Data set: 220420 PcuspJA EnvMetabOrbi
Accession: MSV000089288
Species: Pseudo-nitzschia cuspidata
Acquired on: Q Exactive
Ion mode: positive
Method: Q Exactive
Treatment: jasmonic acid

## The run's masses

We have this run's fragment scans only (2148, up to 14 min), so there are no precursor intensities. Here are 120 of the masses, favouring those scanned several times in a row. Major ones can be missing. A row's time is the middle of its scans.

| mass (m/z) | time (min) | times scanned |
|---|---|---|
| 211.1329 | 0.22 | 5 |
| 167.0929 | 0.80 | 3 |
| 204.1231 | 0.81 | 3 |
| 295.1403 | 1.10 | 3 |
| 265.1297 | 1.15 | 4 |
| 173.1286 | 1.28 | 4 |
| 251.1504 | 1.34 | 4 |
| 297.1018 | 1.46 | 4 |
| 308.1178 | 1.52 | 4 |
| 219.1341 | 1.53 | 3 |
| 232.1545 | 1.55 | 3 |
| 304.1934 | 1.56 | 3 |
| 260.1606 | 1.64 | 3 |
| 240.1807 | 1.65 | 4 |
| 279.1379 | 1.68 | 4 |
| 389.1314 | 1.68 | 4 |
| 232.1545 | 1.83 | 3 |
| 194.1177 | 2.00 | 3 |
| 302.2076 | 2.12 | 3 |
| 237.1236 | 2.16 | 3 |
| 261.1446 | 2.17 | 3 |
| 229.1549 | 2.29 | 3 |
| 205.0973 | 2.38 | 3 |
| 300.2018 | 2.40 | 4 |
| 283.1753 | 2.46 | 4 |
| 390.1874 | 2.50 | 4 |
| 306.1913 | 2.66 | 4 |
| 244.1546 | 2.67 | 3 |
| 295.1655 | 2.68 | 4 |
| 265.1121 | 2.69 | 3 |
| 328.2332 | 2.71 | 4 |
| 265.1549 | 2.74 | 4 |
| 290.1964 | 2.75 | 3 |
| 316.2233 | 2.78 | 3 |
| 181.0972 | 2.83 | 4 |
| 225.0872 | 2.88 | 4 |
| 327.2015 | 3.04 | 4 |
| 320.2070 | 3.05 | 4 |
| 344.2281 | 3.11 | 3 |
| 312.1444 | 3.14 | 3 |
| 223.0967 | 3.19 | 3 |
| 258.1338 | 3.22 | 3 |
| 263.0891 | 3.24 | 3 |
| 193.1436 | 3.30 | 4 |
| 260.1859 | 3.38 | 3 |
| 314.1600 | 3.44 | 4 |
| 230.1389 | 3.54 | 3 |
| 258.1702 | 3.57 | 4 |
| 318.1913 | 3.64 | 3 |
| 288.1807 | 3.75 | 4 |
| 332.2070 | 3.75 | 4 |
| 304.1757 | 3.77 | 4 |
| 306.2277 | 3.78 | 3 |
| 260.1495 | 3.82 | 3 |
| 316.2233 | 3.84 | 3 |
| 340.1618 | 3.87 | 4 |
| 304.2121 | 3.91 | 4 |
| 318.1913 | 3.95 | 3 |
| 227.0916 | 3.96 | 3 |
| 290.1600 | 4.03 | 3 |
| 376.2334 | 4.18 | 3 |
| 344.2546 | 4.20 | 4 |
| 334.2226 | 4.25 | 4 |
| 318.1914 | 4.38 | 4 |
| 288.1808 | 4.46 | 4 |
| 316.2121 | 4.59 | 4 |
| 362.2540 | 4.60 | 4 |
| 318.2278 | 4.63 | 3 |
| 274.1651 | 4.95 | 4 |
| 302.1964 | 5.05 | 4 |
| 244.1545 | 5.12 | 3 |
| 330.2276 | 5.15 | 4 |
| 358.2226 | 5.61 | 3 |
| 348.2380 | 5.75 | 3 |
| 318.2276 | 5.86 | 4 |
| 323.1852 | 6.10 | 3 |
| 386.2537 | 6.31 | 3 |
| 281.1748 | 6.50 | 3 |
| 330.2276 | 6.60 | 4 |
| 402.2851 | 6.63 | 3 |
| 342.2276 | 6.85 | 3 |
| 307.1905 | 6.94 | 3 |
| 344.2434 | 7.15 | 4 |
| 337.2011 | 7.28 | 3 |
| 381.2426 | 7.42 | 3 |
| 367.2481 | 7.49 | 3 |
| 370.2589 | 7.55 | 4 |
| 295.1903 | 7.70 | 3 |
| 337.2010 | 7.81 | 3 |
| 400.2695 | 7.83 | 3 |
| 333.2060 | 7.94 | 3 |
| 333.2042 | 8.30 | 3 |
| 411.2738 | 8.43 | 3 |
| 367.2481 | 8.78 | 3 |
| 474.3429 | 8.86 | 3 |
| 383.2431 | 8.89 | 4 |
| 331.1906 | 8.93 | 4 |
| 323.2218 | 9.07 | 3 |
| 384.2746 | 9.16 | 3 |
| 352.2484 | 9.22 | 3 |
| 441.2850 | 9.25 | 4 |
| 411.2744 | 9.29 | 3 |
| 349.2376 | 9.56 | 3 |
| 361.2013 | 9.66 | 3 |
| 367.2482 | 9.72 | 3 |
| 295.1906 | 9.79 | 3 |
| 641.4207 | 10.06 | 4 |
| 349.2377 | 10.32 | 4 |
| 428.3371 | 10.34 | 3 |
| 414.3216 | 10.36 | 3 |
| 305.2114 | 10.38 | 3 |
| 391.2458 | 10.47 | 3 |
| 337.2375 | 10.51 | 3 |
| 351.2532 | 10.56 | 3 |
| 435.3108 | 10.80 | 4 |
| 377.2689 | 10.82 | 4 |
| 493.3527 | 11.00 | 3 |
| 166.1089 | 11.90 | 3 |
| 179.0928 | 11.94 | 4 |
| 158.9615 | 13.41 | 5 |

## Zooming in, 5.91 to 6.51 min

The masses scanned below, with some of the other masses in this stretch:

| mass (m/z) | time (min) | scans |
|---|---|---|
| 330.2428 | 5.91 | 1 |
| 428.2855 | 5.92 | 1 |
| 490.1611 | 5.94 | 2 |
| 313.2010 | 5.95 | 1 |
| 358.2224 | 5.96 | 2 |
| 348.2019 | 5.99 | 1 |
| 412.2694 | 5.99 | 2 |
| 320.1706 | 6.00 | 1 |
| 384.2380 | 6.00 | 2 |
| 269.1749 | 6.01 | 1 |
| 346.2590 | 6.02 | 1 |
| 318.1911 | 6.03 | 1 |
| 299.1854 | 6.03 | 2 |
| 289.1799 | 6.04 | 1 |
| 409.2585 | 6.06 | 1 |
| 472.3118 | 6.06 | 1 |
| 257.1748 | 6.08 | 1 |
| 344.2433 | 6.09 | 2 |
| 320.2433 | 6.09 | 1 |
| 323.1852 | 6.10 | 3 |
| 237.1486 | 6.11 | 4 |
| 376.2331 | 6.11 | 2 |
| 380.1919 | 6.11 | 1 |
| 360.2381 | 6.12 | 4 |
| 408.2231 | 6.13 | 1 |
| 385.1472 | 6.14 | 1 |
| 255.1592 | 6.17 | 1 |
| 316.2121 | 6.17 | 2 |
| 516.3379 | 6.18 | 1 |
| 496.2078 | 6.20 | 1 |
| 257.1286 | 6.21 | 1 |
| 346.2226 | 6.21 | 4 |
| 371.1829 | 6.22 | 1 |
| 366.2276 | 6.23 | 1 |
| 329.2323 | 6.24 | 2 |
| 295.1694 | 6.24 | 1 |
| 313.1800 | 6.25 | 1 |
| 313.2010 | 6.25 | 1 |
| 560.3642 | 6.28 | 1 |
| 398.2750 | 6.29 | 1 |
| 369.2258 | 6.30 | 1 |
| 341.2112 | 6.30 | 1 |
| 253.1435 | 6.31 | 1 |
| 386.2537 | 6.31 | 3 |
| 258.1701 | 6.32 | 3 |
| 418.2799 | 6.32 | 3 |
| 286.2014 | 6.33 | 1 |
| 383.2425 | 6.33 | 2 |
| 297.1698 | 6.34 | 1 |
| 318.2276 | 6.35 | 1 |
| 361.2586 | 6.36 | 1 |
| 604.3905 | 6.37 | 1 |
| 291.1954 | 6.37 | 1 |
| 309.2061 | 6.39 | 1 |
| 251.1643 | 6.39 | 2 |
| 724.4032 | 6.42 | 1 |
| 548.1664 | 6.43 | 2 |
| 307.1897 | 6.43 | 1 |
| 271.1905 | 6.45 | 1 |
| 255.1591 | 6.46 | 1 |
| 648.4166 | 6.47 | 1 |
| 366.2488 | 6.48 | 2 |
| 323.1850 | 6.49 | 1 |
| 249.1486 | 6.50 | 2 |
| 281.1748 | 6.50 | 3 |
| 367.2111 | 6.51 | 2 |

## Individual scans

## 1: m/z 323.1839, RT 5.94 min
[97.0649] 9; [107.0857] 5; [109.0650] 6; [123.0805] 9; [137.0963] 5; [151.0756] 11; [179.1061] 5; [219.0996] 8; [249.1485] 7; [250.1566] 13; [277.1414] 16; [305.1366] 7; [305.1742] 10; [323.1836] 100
Likely formula C16H28O5 ([M+Na]+, ion C16H28NaO5+). Another ion of the same compound would help confirm this.
Peaks: 323.1836 = precursor; 277.1414 = C14H22NaO4+; 250.1566 = C15H22O3+•; 249.1485 = C15H21O3+; 219.0996 = C11H16NaO3+; 179.1061 = C11H15O2+; 151.0756 = C9H11O2+; 109.0650 = C7H9O+; 107.0857 = C8H11+; 97.0649 = C6H9O+

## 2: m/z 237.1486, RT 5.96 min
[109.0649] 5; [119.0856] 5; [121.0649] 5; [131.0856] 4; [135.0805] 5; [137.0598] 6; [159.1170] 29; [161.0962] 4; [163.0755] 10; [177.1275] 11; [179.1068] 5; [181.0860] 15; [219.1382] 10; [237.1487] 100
Ion formula C14H21O3+; adduct and structure open.
Peaks: 237.1487 = precursor; 219.1382 = C14H19O2+; 181.0860 = C10H13O3+; 179.1068 = C11H15O2+; 177.1275 = C12H17O+; 163.0755 = C10H11O2+; 161.0962 = C11H13O+; 159.1170 = C12H15+; 137.0598 = C8H9O2+; 135.0805 = C9H11O+; 131.0856 = C10H11+; 121.0649 = C8H9O+; 119.0856 = C9H11+; 109.0649 = C7H9O+

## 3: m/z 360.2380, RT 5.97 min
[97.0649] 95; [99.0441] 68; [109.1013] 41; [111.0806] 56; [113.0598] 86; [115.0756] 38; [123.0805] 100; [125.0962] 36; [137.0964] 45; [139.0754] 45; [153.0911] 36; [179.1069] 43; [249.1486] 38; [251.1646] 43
Likely formula C18H30O6 ([M+NH4]+, ion C18H34NO6+).
Peaks: 251.1646 = C15H23O3+; 249.1486 = C15H21O3+; 179.1069 = C11H15O2+; 153.0911 = C9H13O2+; 139.0754 = C8H11O2+; 125.0962 = C8H13O+; 115.0756 = C6H11O2+; 113.0598 = C6H9O2+; 111.0806 = C7H11O+; 109.1013 = C8H13+; 99.0441 = C5H7O2+; 97.0649 = C6H9O+

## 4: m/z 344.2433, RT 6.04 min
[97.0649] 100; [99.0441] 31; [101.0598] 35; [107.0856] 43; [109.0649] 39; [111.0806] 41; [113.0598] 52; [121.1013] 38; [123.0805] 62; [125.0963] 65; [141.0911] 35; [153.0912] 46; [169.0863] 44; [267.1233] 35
Likely formula C18H30O5 ([M+NH4]+, ion C18H34NO5+). This scan alone may not settle the call.
Peaks: 169.0863 = C9H13O3+; 153.0912 = C9H13O2+; 141.0911 = C8H13O2+; 125.0963 = C8H13O+; 113.0598 = C6H9O2+; 111.0806 = C7H11O+; 109.0649 = C7H9O+; 107.0856 = C8H11+; 101.0598 = C5H9O2+; 99.0441 = C5H7O2+; 97.0649 = C6H9O+

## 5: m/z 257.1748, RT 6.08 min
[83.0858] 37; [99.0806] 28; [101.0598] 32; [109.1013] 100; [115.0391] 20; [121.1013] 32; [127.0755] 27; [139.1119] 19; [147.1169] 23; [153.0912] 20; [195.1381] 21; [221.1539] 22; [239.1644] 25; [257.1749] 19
Ion formula C14H25O4+; adduct and structure open.
Peaks: 257.1749 = precursor; 239.1644 = C14H23O3+; 221.1539 = C14H21O2+; 195.1381 = C12H19O2+; 153.0912 = C9H13O2+; 147.1169 = C11H15+; 139.1119 = C9H15O+; 127.0755 = C7H11O2+; 115.0391 = C5H7O3+; 109.1013 = C8H13+; 101.0598 = C5H9O2+; 99.0806 = C6H11O+; 83.0858 = C6H11+

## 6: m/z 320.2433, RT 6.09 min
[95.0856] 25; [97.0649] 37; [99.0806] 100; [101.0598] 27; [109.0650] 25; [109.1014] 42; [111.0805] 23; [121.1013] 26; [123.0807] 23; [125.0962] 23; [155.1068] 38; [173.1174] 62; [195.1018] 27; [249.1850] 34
Tentatively the lipid FA 16:1;O3 (C16H30O5, [M+NH4]+).
Peaks: 249.1850 = C16H25O2+; 173.1174 = C9H17O3+; 155.1068 = C9H15O2+; 125.0962 = C8H13O+; 111.0805 = C7H11O+; 109.1014 = C8H13+; 109.0650 = C7H9O+; 101.0598 = C5H9O2+; 99.0806 = C6H11O+; 97.0649 = C6H9O+; 95.0856 = C7H11+

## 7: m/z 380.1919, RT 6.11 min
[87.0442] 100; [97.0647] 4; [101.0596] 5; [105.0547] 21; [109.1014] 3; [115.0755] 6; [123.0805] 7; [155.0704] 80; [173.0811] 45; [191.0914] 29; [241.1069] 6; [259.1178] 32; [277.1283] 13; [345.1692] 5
[M+NH4]+ of C16H26O9; a weak lead is CC(O)CC(=O)OC(C)CC(=O)OC(C)CC(=O)OC(C)CC(=O)O or something close to it.
Chance of each structure for C16H26O9 [M+NH4]+: CC(O)CC(=O)OC(C)CC(=O)OC(C)CC(=O)OC(C)CC(=O)O 33%; none of these 67%
Peaks: 277.1283 = C12H21O7+; 259.1178 = C12H19O6+; 191.0914 = C8H15O5+; 173.0811 = C8H13O4+; 155.0704 = C8H11O3+; 115.0755 = C6H11O2+; 105.0547 = C4H9O3+; 101.0596 = C5H9O2+; 97.0647 = C6H9O+; 87.0442 = C4H7O2+

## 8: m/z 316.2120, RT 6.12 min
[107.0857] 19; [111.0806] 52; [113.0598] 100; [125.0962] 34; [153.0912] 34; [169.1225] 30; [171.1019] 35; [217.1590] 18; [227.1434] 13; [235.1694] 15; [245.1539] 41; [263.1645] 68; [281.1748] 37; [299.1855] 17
Ion formula C16H30NO5+; adduct and structure open.
Peaks: 299.1855 = C16H27O5+; 281.1748 = C16H25O4+; 263.1645 = C16H23O3+; 245.1539 = C16H21O2+; 235.1694 = C15H23O2+; 227.1434 = C16H19O+; 217.1590 = C15H21O+; 171.1019 = C9H15O3+; 169.1225 = C10H17O2+; 153.0912 = C9H13O2+; 125.0962 = C8H13O+; 113.0598 = C6H9O2+; 111.0806 = C7H11O+; 107.0857 = C8H11+

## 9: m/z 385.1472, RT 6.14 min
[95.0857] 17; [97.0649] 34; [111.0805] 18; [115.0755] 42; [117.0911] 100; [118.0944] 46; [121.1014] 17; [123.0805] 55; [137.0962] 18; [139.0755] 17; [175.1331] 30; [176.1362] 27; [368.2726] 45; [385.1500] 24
Comes out with scan 7, and together they fit one molecule, C16H26O9, as [M+NH4]+ there and [M+Na]+ here. [M+Na]+ of C16H26O9; a weak lead is CC(O)CC(=O)OC(C)CC(=O)OC(C)CC(=O)OC(C)CC(=O)O or something close to it. Class: Carboxylic acids and derivatives. Another ion of the same compound would help confirm this.
Peaks: 385.1500 = precursor; 175.1331 = C9H19O3+; 139.0755 = C8H11O2+; 117.0911 = C6H13O2+; 115.0755 = C6H11O2+; 111.0805 = C7H11O+; 97.0649 = C6H9O+; 95.0857 = C7H11+

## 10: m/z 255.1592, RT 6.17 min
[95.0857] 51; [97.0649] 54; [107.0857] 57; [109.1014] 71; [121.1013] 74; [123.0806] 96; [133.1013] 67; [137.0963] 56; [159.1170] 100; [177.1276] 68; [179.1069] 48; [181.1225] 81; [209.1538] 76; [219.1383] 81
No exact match. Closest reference: Dihydroartemisinin, CC1CCC2C(C)C(O)OC3OC4(C)CCC1C32OO4 ([M+H-H2O]+ 267.1591), shifted by -12.0000 (-C). 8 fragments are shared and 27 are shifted. That gives C14H23O4+. The link is tentative.
Peaks: 219.1383 = C14H19O2+; 209.1538 = C13H21O2+; 179.1069 = C11H15O2+; 177.1276 = C12H17O+; 159.1170 = C12H15+; 109.1014 = C8H13+; 107.0857 = C8H11+; 97.0649 = C6H9O+; 95.0857 = C7H11+

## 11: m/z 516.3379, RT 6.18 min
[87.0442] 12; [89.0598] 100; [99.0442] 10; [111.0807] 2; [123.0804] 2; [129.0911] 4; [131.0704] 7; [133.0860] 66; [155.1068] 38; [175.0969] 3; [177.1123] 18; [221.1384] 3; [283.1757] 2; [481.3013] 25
Likely formula C23H46O11 ([M+NH4]+, ion C23H50NO11+).
Peaks: 481.3013 = C23H45O10+; 177.1123 = C8H17O4+; 155.1068 = C9H15O2+; 131.0704 = C6H11O3+; 99.0442 = C5H7O2+; 89.0598 = C4H9O2+; 87.0442 = C4H7O2+

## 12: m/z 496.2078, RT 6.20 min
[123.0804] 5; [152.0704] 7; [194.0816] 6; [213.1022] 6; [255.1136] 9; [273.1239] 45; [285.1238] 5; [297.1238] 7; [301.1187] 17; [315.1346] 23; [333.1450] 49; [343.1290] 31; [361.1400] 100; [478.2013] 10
Likely formula C26H29N3O7 ([M+H]+, ion C26H30N3O7+).
Peaks: 361.1400 = C18H21N2O6+; 343.1290 = C18H19N2O5+; 333.1450 = C17H21N2O5+; 315.1346 = C17H19N2O4+; 301.1187 = C16H17N2O4+; 297.1238 = C17H17N2O3+; 285.1238 = C16H17N2O3+; 273.1239 = C15H17N2O3+; 255.1136 = C15H15N2O2+; 213.1022 = C13H13N2O+; 194.0816 = C10H12NO3+; 152.0704 = C8H10NO2+

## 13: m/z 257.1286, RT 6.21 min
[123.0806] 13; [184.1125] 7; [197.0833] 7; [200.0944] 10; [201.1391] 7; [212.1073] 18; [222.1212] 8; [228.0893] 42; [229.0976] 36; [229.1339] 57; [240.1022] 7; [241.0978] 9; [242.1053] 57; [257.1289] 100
Ion formula C15H17N2O2+; adduct and structure open.
Peaks: 257.1289 = precursor; 242.1053 = C14H14N2O2+•; 241.0978 = C14H13N2O2+; 240.1022 = C15H14NO2+; 229.1339 = C14H17N2O+; 229.0976 = C13H13N2O2+; 228.0893 = C13H12N2O2+•; 212.1073 = C14H14NO+; 201.1391 = C13H17N2+; 200.0944 = C12H12N2O+•; 197.0833 = C13H11NO+•; 184.1125 = C13H14N+

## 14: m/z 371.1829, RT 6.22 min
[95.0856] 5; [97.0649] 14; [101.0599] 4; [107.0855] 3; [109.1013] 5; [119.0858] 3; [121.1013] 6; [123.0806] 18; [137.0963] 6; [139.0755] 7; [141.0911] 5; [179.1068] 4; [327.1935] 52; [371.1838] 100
Likely formula C20H28O5 ([M+Na]+, ion C20H28NaO5+).
Peaks: 371.1838 = precursor; 327.1935 = C19H28NaO3+; 179.1068 = C11H15O2+; 141.0911 = C8H13O2+; 139.0755 = C8H11O2+; 119.0858 = C9H11+; 109.1013 = C8H13+; 107.0855 = C8H11+; 101.0599 = C5H9O2+; 97.0649 = C6H9O+; 95.0856 = C7H11+

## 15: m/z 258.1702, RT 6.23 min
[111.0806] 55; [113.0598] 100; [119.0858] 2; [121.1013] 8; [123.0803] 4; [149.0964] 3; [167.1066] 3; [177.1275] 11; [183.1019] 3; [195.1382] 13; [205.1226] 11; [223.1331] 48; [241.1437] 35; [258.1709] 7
Ion formula C13H24NO4+; adduct and structure open.
Peaks: 258.1709 = precursor; 241.1437 = C13H21O4+; 223.1331 = C13H19O3+; 205.1226 = C13H17O2+; 195.1382 = C12H19O2+; 177.1275 = C12H17O+; 113.0598 = C6H9O2+; 111.0806 = C7H11O+

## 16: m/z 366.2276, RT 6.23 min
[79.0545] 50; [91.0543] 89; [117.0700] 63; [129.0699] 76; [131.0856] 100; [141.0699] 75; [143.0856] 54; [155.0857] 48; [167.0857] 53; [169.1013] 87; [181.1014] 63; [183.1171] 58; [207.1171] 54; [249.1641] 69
Elutes with scan 14, and together they fit one molecule, C20H28O5, as [M+Na]+ there and [M+NH4]+ here. That would make the ion C20H32NO5+.
Peaks: 249.1641 = C19H21+; 183.1171 = C14H15+; 181.1014 = C14H13+; 169.1013 = C13H13+; 167.0857 = C13H11+; 155.0857 = C12H11+; 143.0856 = C11H11+; 141.0699 = C11H9+; 131.0856 = C10H11+; 129.0699 = C10H9+; 117.0700 = C9H9+; 91.0543 = C7H7+; 79.0545 = C6H7+

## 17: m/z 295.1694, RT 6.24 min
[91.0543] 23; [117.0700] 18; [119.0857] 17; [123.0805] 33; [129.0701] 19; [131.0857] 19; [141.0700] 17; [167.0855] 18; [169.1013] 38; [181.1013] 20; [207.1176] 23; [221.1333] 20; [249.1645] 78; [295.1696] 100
Ion formula C20H23O2+; adduct and structure open.
Peaks: 295.1696 = precursor; 249.1645 = C19H21+; 221.1333 = C17H17+; 207.1176 = C16H15+; 181.1013 = C14H13+; 169.1013 = C13H13+; 167.0855 = C13H11+; 141.0700 = C11H9+; 131.0857 = C10H11+; 129.0701 = C10H9+; 119.0857 = C9H11+; 117.0700 = C9H9+; 91.0543 = C7H7+

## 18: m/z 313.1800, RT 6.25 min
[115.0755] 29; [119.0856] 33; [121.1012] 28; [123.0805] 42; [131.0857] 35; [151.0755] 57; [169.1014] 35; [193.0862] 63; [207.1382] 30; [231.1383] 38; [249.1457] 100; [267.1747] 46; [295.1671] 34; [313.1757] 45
Ion formula C20H25O3+; adduct and structure open.
Peaks: 267.1747 = C19H23O+; 231.1383 = C15H19O2+; 207.1382 = C13H19O2+; 193.0862 = C11H13O3+; 169.1014 = C13H13+; 151.0755 = C9H11O2+; 131.0857 = C10H11+; 119.0856 = C9H11+; 115.0755 = C6H11O2+

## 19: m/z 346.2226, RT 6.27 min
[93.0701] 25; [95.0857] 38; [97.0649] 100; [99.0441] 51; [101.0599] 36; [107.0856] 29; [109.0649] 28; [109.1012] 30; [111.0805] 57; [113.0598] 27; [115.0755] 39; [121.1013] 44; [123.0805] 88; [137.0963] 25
Ion formula C17H32NO6+; adduct and structure open.
Peaks: 115.0755 = C6H11O2+; 113.0598 = C6H9O2+; 111.0805 = C7H11O+; 109.1012 = C8H13+; 109.0649 = C7H9O+; 107.0856 = C8H11+; 101.0599 = C5H9O2+; 99.0441 = C5H7O2+; 97.0649 = C6H9O+; 95.0857 = C7H11+; 93.0701 = C7H9+

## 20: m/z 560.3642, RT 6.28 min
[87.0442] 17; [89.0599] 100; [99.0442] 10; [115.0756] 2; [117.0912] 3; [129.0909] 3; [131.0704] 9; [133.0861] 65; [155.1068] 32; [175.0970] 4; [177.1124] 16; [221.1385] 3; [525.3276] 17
Likely formula C25H50O12 ([M+NH4]+, ion C25H54NO12+).
Peaks: 525.3276 = C25H49O11+; 177.1124 = C8H17O4+; 155.1068 = C9H15O2+; 131.0704 = C6H11O3+; 99.0442 = C5H7O2+; 89.0599 = C4H9O2+; 87.0442 = C4H7O2+

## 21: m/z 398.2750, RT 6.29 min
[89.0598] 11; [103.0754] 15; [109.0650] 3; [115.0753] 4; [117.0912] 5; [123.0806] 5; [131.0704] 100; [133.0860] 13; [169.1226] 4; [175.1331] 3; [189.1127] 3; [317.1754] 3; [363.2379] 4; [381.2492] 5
Likely formula C18H36O8 ([M+NH4]+, ion C18H40NO8+).
Peaks: 381.2492 = C18H37O8+; 169.1226 = C10H17O2+; 131.0704 = C6H11O3+; 117.0912 = C6H13O2+; 103.0754 = C5H11O2+; 89.0598 = C4H9O2+

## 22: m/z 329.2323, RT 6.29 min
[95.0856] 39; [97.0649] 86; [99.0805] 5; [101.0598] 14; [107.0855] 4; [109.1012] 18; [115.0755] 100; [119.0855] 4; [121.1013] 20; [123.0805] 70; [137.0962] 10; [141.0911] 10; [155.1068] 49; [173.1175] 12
Ion formula C18H33O5+; adduct and structure open.
Peaks: 173.1175 = C9H17O3+; 155.1068 = C9H15O2+; 141.0911 = C8H13O2+; 115.0755 = C6H11O2+; 109.1012 = C8H13+; 101.0598 = C5H9O2+; 99.0805 = C6H11O+; 97.0649 = C6H9O+; 95.0856 = C7H11+

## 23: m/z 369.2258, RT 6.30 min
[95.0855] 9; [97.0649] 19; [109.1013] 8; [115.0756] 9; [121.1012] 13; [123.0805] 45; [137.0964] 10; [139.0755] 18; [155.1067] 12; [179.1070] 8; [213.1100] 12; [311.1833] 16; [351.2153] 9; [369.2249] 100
Mass differences fit H2O to 351.2153. Low-mass fragments fit 155.1067 C9H15O2+, 139.0755 C8H11O2+, 115.0756 C6H11O2+, 109.1013 C8H13+, 97.0649 C6H9O+, 95.0855 C7H11+. Ranked ion formulas (unconfirmed): C18H34NaO6+ 0.19.

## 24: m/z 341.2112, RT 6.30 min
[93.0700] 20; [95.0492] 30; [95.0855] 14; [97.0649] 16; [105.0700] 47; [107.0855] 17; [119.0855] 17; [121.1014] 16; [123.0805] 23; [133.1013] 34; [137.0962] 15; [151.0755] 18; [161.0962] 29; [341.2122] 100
Ion formula C22H29O3+; adduct and structure open.
Peaks: 341.2122 = precursor; 161.0962 = C11H13O+; 151.0755 = C9H11O2+; 119.0855 = C9H11+; 107.0855 = C8H11+; 105.0700 = C8H9+; 97.0649 = C6H9O+; 95.0855 = C7H11+; 95.0492 = C6H7O+; 93.0700 = C7H9+

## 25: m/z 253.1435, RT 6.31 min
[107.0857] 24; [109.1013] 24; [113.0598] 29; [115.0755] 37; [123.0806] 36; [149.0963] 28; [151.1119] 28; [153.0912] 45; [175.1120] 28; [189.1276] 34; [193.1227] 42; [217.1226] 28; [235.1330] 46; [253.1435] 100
Level 3: related to the [M+H-H2O]+ ion of artemisinin, CC1CCC2C(C)C(=O)OC3OC4(C)CCC1C32OO4, with -C (-12.0000 Da). (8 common, 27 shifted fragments) That gives C14H21O4+. Treat the relationship as a lead only.
Peaks: 253.1435 = precursor; 235.1330 = C14H19O3+; 217.1226 = C14H17O2+; 193.1227 = C12H17O2+; 189.1276 = C13H17O+; 175.1120 = C12H15O+; 153.0912 = C9H13O2+; 151.1119 = C10H15O+; 149.0963 = C10H13O+; 113.0598 = C6H9O2+; 109.1013 = C8H13+; 107.0857 = C8H11+

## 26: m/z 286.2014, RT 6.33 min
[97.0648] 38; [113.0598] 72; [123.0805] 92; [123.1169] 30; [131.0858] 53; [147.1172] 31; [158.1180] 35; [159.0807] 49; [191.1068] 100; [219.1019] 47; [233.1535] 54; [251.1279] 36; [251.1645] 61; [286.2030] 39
Ion formula C15H28NO4+; adduct and structure open.
Peaks: 286.2030 = precursor; 251.1645 = C15H23O3+; 233.1535 = C15H21O2+; 191.1068 = C12H15O2+; 158.1180 = C8H16NO2+; 147.1172 = C11H15+; 131.0858 = C10H11+; 123.1169 = C9H15+; 113.0598 = C6H9O2+; 97.0648 = C6H9O+

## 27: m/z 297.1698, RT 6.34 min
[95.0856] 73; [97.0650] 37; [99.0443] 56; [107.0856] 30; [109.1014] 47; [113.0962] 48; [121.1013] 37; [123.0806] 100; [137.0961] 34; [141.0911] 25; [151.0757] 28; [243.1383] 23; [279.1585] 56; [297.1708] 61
Ion formula C16H25O5+; adduct and structure open.
Peaks: 297.1708 = precursor; 279.1585 = C16H23O4+; 243.1383 = C16H19O2+; 151.0757 = C9H11O2+; 141.0911 = C8H13O2+; 113.0962 = C7H13O+; 109.1014 = C8H13+; 107.0856 = C8H11+; 99.0443 = C5H7O2+; 97.0650 = C6H9O+; 95.0856 = C7H11+

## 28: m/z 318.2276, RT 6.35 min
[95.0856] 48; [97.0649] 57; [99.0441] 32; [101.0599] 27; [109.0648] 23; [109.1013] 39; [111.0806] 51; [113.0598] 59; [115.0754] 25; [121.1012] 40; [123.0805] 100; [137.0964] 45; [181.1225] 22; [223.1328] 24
Likely formula C16H28O5 ([M+NH4]+, ion C16H32NO5+).
Peaks: 223.1328 = C13H19O3+; 115.0754 = C6H11O2+; 113.0598 = C6H9O2+; 111.0806 = C7H11O+; 109.1013 = C8H13+; 109.0648 = C7H9O+; 101.0599 = C5H9O2+; 99.0441 = C5H7O2+; 97.0649 = C6H9O+; 95.0856 = C7H11+

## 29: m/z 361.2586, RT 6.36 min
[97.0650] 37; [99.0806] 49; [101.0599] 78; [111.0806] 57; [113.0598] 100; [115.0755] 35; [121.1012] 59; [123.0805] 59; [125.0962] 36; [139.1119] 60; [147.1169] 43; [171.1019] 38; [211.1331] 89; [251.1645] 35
Tentative composition C19H37O6+.
Peaks: 171.1019 = C9H15O3+; 147.1169 = C11H15+; 139.1119 = C9H15O+; 125.0962 = C8H13O+; 115.0755 = C6H11O2+; 113.0598 = C6H9O2+; 111.0806 = C7H11O+; 101.0599 = C5H9O2+; 99.0806 = C6H11O+; 97.0650 = C6H9O+

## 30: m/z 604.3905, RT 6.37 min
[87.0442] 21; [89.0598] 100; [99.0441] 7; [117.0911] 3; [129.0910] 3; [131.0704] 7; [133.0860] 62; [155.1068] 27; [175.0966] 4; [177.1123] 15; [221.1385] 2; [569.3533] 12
Likely formula C27H54O13 ([M+NH4]+, ion C27H58NO13+).
Peaks: 569.3533 = C27H53O12+; 177.1123 = C8H17O4+; 155.1068 = C9H15O2+; 131.0704 = C6H11O3+; 99.0441 = C5H7O2+; 89.0598 = C4H9O2+; 87.0442 = C4H7O2+

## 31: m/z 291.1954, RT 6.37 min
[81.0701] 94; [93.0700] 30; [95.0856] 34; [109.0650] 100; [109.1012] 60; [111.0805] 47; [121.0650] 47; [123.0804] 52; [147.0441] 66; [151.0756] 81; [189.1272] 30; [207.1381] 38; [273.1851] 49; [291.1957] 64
Ion formula C18H27O3+; adduct and structure open.
Peaks: 291.1957 = precursor; 273.1851 = C18H25O2+; 207.1381 = C13H19O2+; 189.1272 = C13H17O+; 151.0756 = C9H11O2+; 147.0441 = C9H7O2+; 121.0650 = C8H9O+; 111.0805 = C7H11O+; 109.1012 = C8H13+; 109.0650 = C7H9O+; 95.0856 = C7H11+; 93.0700 = C7H9+; 81.0701 = C6H9+

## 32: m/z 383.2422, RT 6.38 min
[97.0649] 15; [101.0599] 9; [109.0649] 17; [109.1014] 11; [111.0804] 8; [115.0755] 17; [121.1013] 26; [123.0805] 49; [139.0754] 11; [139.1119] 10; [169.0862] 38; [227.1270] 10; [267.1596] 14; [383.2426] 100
Likely formula C21H34O6 ([M+H]+, ion C21H35O6+).
Peaks: 383.2426 = precursor; 267.1596 = C15H23O4+; 169.0862 = C9H13O3+; 139.1119 = C9H15O+; 139.0754 = C8H11O2+; 115.0755 = C6H11O2+; 111.0804 = C7H11O+; 109.1014 = C8H13+; 109.0649 = C7H9O+; 101.0599 = C5H9O2+; 97.0649 = C6H9O+

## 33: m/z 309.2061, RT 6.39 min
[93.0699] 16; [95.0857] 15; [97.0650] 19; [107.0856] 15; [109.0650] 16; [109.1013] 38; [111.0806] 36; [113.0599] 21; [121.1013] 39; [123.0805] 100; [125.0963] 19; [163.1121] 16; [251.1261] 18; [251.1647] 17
Ion formula C18H29O4+; adduct and structure open.
Peaks: 251.1647 = C15H23O3+; 163.1121 = C11H15O+; 125.0963 = C8H13O+; 113.0599 = C6H9O2+; 111.0806 = C7H11O+; 109.1013 = C8H13+; 109.0650 = C7H9O+; 107.0856 = C8H11+; 97.0650 = C6H9O+; 95.0857 = C7H11+; 93.0699 = C7H9+

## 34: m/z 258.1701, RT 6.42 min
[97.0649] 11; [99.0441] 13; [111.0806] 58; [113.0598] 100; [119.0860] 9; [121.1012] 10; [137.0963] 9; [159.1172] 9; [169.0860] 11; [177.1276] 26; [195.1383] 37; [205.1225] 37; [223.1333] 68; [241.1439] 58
Ion formula C13H24NO4+; adduct and structure open.
Peaks: 241.1439 = C13H21O4+; 223.1333 = C13H19O3+; 205.1225 = C13H17O2+; 195.1383 = C12H19O2+; 177.1276 = C12H17O+; 169.0860 = C9H13O3+; 159.1172 = C12H15+; 119.0860 = C9H11+; 113.0598 = C6H9O2+; 111.0806 = C7H11O+; 99.0441 = C5H7O2+; 97.0649 = C6H9O+

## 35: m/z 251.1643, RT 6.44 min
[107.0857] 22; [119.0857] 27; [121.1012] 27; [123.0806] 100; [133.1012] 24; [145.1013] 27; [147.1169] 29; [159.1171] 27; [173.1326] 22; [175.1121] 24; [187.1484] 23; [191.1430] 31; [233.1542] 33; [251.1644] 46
Ion formula C15H23O3+; adduct and structure open.
Peaks: 251.1644 = precursor; 233.1542 = C15H21O2+; 191.1430 = C13H19O+; 187.1484 = C14H19+; 175.1121 = C12H15O+; 173.1326 = C13H17+; 159.1171 = C12H15+; 147.1169 = C11H15+; 145.1013 = C11H13+; 119.0857 = C9H11+; 107.0857 = C8H11+

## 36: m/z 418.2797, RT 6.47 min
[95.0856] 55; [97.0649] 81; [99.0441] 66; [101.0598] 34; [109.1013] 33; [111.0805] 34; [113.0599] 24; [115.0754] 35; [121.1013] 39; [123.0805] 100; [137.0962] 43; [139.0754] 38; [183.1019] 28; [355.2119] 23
Ion formula C21H40NO7+; adduct and structure open.
Peaks: 355.2119 = C19H31O6+; 183.1019 = C10H15O3+; 139.0754 = C8H11O2+; 115.0754 = C6H11O2+; 113.0599 = C6H9O2+; 111.0805 = C7H11O+; 109.1013 = C8H13+; 101.0598 = C5H9O2+; 99.0441 = C5H7O2+; 97.0649 = C6H9O+; 95.0856 = C7H11+

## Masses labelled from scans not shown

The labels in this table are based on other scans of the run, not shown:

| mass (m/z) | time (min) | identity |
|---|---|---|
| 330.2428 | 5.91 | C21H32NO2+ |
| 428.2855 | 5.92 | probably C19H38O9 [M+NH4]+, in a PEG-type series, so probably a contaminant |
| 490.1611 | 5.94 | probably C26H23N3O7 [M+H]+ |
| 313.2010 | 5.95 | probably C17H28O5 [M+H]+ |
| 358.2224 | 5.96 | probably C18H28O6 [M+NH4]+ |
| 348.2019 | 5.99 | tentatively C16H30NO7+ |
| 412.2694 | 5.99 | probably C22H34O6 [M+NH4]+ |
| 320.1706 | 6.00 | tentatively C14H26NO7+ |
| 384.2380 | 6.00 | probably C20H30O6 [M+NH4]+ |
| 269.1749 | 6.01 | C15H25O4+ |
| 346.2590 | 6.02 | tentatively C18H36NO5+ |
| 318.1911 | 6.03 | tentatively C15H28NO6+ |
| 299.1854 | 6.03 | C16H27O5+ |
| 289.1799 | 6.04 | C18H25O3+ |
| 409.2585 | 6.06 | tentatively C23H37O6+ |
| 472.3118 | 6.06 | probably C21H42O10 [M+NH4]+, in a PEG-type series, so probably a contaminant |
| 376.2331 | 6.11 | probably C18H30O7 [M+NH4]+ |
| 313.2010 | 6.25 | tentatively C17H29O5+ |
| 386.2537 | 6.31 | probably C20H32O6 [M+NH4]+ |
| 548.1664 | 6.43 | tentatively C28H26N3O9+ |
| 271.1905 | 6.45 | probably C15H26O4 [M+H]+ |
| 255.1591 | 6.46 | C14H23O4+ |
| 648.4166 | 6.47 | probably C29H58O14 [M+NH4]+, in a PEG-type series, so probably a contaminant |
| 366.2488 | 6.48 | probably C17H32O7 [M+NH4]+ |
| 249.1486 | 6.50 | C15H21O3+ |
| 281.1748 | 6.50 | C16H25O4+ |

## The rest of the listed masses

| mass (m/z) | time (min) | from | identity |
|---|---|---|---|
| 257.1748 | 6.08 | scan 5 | C14H25O4+ |
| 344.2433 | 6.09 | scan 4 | probably C18H30O5 [M+NH4]+ |
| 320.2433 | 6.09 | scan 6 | tentatively FA 16:1;O3, C16H30O5 [M+NH4]+ |
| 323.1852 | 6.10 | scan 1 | probably C16H28O5 [M+Na]+ |
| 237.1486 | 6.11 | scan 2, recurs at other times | C14H21O3+ (perhaps background, or a peak's tail) |
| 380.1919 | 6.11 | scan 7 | tentatively CC(O)CC(=O)OC(C)CC(=O)OC(C)CC(=O)OC(C)CC(=O)O or an isomer, C16H26O9 [M+NH4]+ |
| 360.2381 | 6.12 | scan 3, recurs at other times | probably C18H30O6 [M+NH4]+ (perhaps background, or a peak's tail) |
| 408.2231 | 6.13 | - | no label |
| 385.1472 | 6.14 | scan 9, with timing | probably [M+Na]+ of the molecule that gives 380.1919 (C16H26O9) |
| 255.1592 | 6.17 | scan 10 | C14H23O4+ |
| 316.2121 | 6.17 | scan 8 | C16H30NO5+ |
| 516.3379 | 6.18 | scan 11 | probably C23H46O11 [M+NH4]+, in a PEG-type series, so probably a contaminant |
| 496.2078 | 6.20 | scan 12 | probably C26H29N3O7 [M+H]+ |
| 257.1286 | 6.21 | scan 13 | C15H17N2O2+ |
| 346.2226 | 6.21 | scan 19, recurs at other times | C17H32NO6+ (perhaps background, or a peak's tail) |
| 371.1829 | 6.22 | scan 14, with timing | probably [M+Na]+ of the molecule that gives 366.2276 (C20H28O5) |
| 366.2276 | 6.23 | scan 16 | probably C20H28O5 [M+NH4]+ |
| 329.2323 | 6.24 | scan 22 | C18H33O5+ |
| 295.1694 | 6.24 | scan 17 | C20H23O2+ |
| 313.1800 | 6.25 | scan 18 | C20H25O3+ |
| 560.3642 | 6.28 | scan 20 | probably C25H50O12 [M+NH4]+, in a PEG-type series, so probably a contaminant |
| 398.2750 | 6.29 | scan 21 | probably C18H36O8 [M+NH4]+ |
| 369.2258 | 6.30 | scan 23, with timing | probably [M+H]+ of the molecule that gives 386.2537 (C20H32O6) |
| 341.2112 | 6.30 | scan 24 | C22H29O3+ |
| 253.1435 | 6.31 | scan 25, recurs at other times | C14H21O4+ (perhaps background, or a peak's tail) |
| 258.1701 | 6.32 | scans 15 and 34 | C13H24NO4+ |
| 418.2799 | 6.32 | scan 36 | C21H40NO7+ |
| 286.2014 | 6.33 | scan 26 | C15H28NO4+ |
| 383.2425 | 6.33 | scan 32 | probably C21H34O6 [M+H]+ |
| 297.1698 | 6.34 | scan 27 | C16H25O5+ |
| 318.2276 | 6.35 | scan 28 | probably C16H28O5 [M+NH4]+ |
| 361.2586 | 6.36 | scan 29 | tentatively C19H37O6+ |
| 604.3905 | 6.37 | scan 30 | probably C27H54O13 [M+NH4]+, in a PEG-type series, so probably a contaminant |
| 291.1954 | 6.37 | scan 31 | C18H27O3+ |
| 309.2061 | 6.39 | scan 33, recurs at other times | C18H29O4+ (perhaps background, or a peak's tail) |
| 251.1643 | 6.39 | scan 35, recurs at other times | C15H23O3+ (perhaps background, or a peak's tail) |
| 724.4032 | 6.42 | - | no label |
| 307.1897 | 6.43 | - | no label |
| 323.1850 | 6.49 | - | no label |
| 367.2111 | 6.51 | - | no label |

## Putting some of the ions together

- At 6.11 min, 2 masses probably come from one molecule, tentatively CC(O)CC(=O)OC(C)CC(=O)OC(C)CC(=O)OC(C)CC(=O)O or an isomer (C16H26O9): 380.1919 [M+NH4]+ and 385.1472 [M+Na]+.
- At 6.23 min, 2 masses probably come from one molecule, C20H28O5: 366.2276 [M+NH4]+ and 371.1829 [M+Na]+.
- At 6.31 min, 2 masses probably come from one molecule, C20H32O6: 386.2537 [M+NH4]+ and 369.2258 [M+H]+.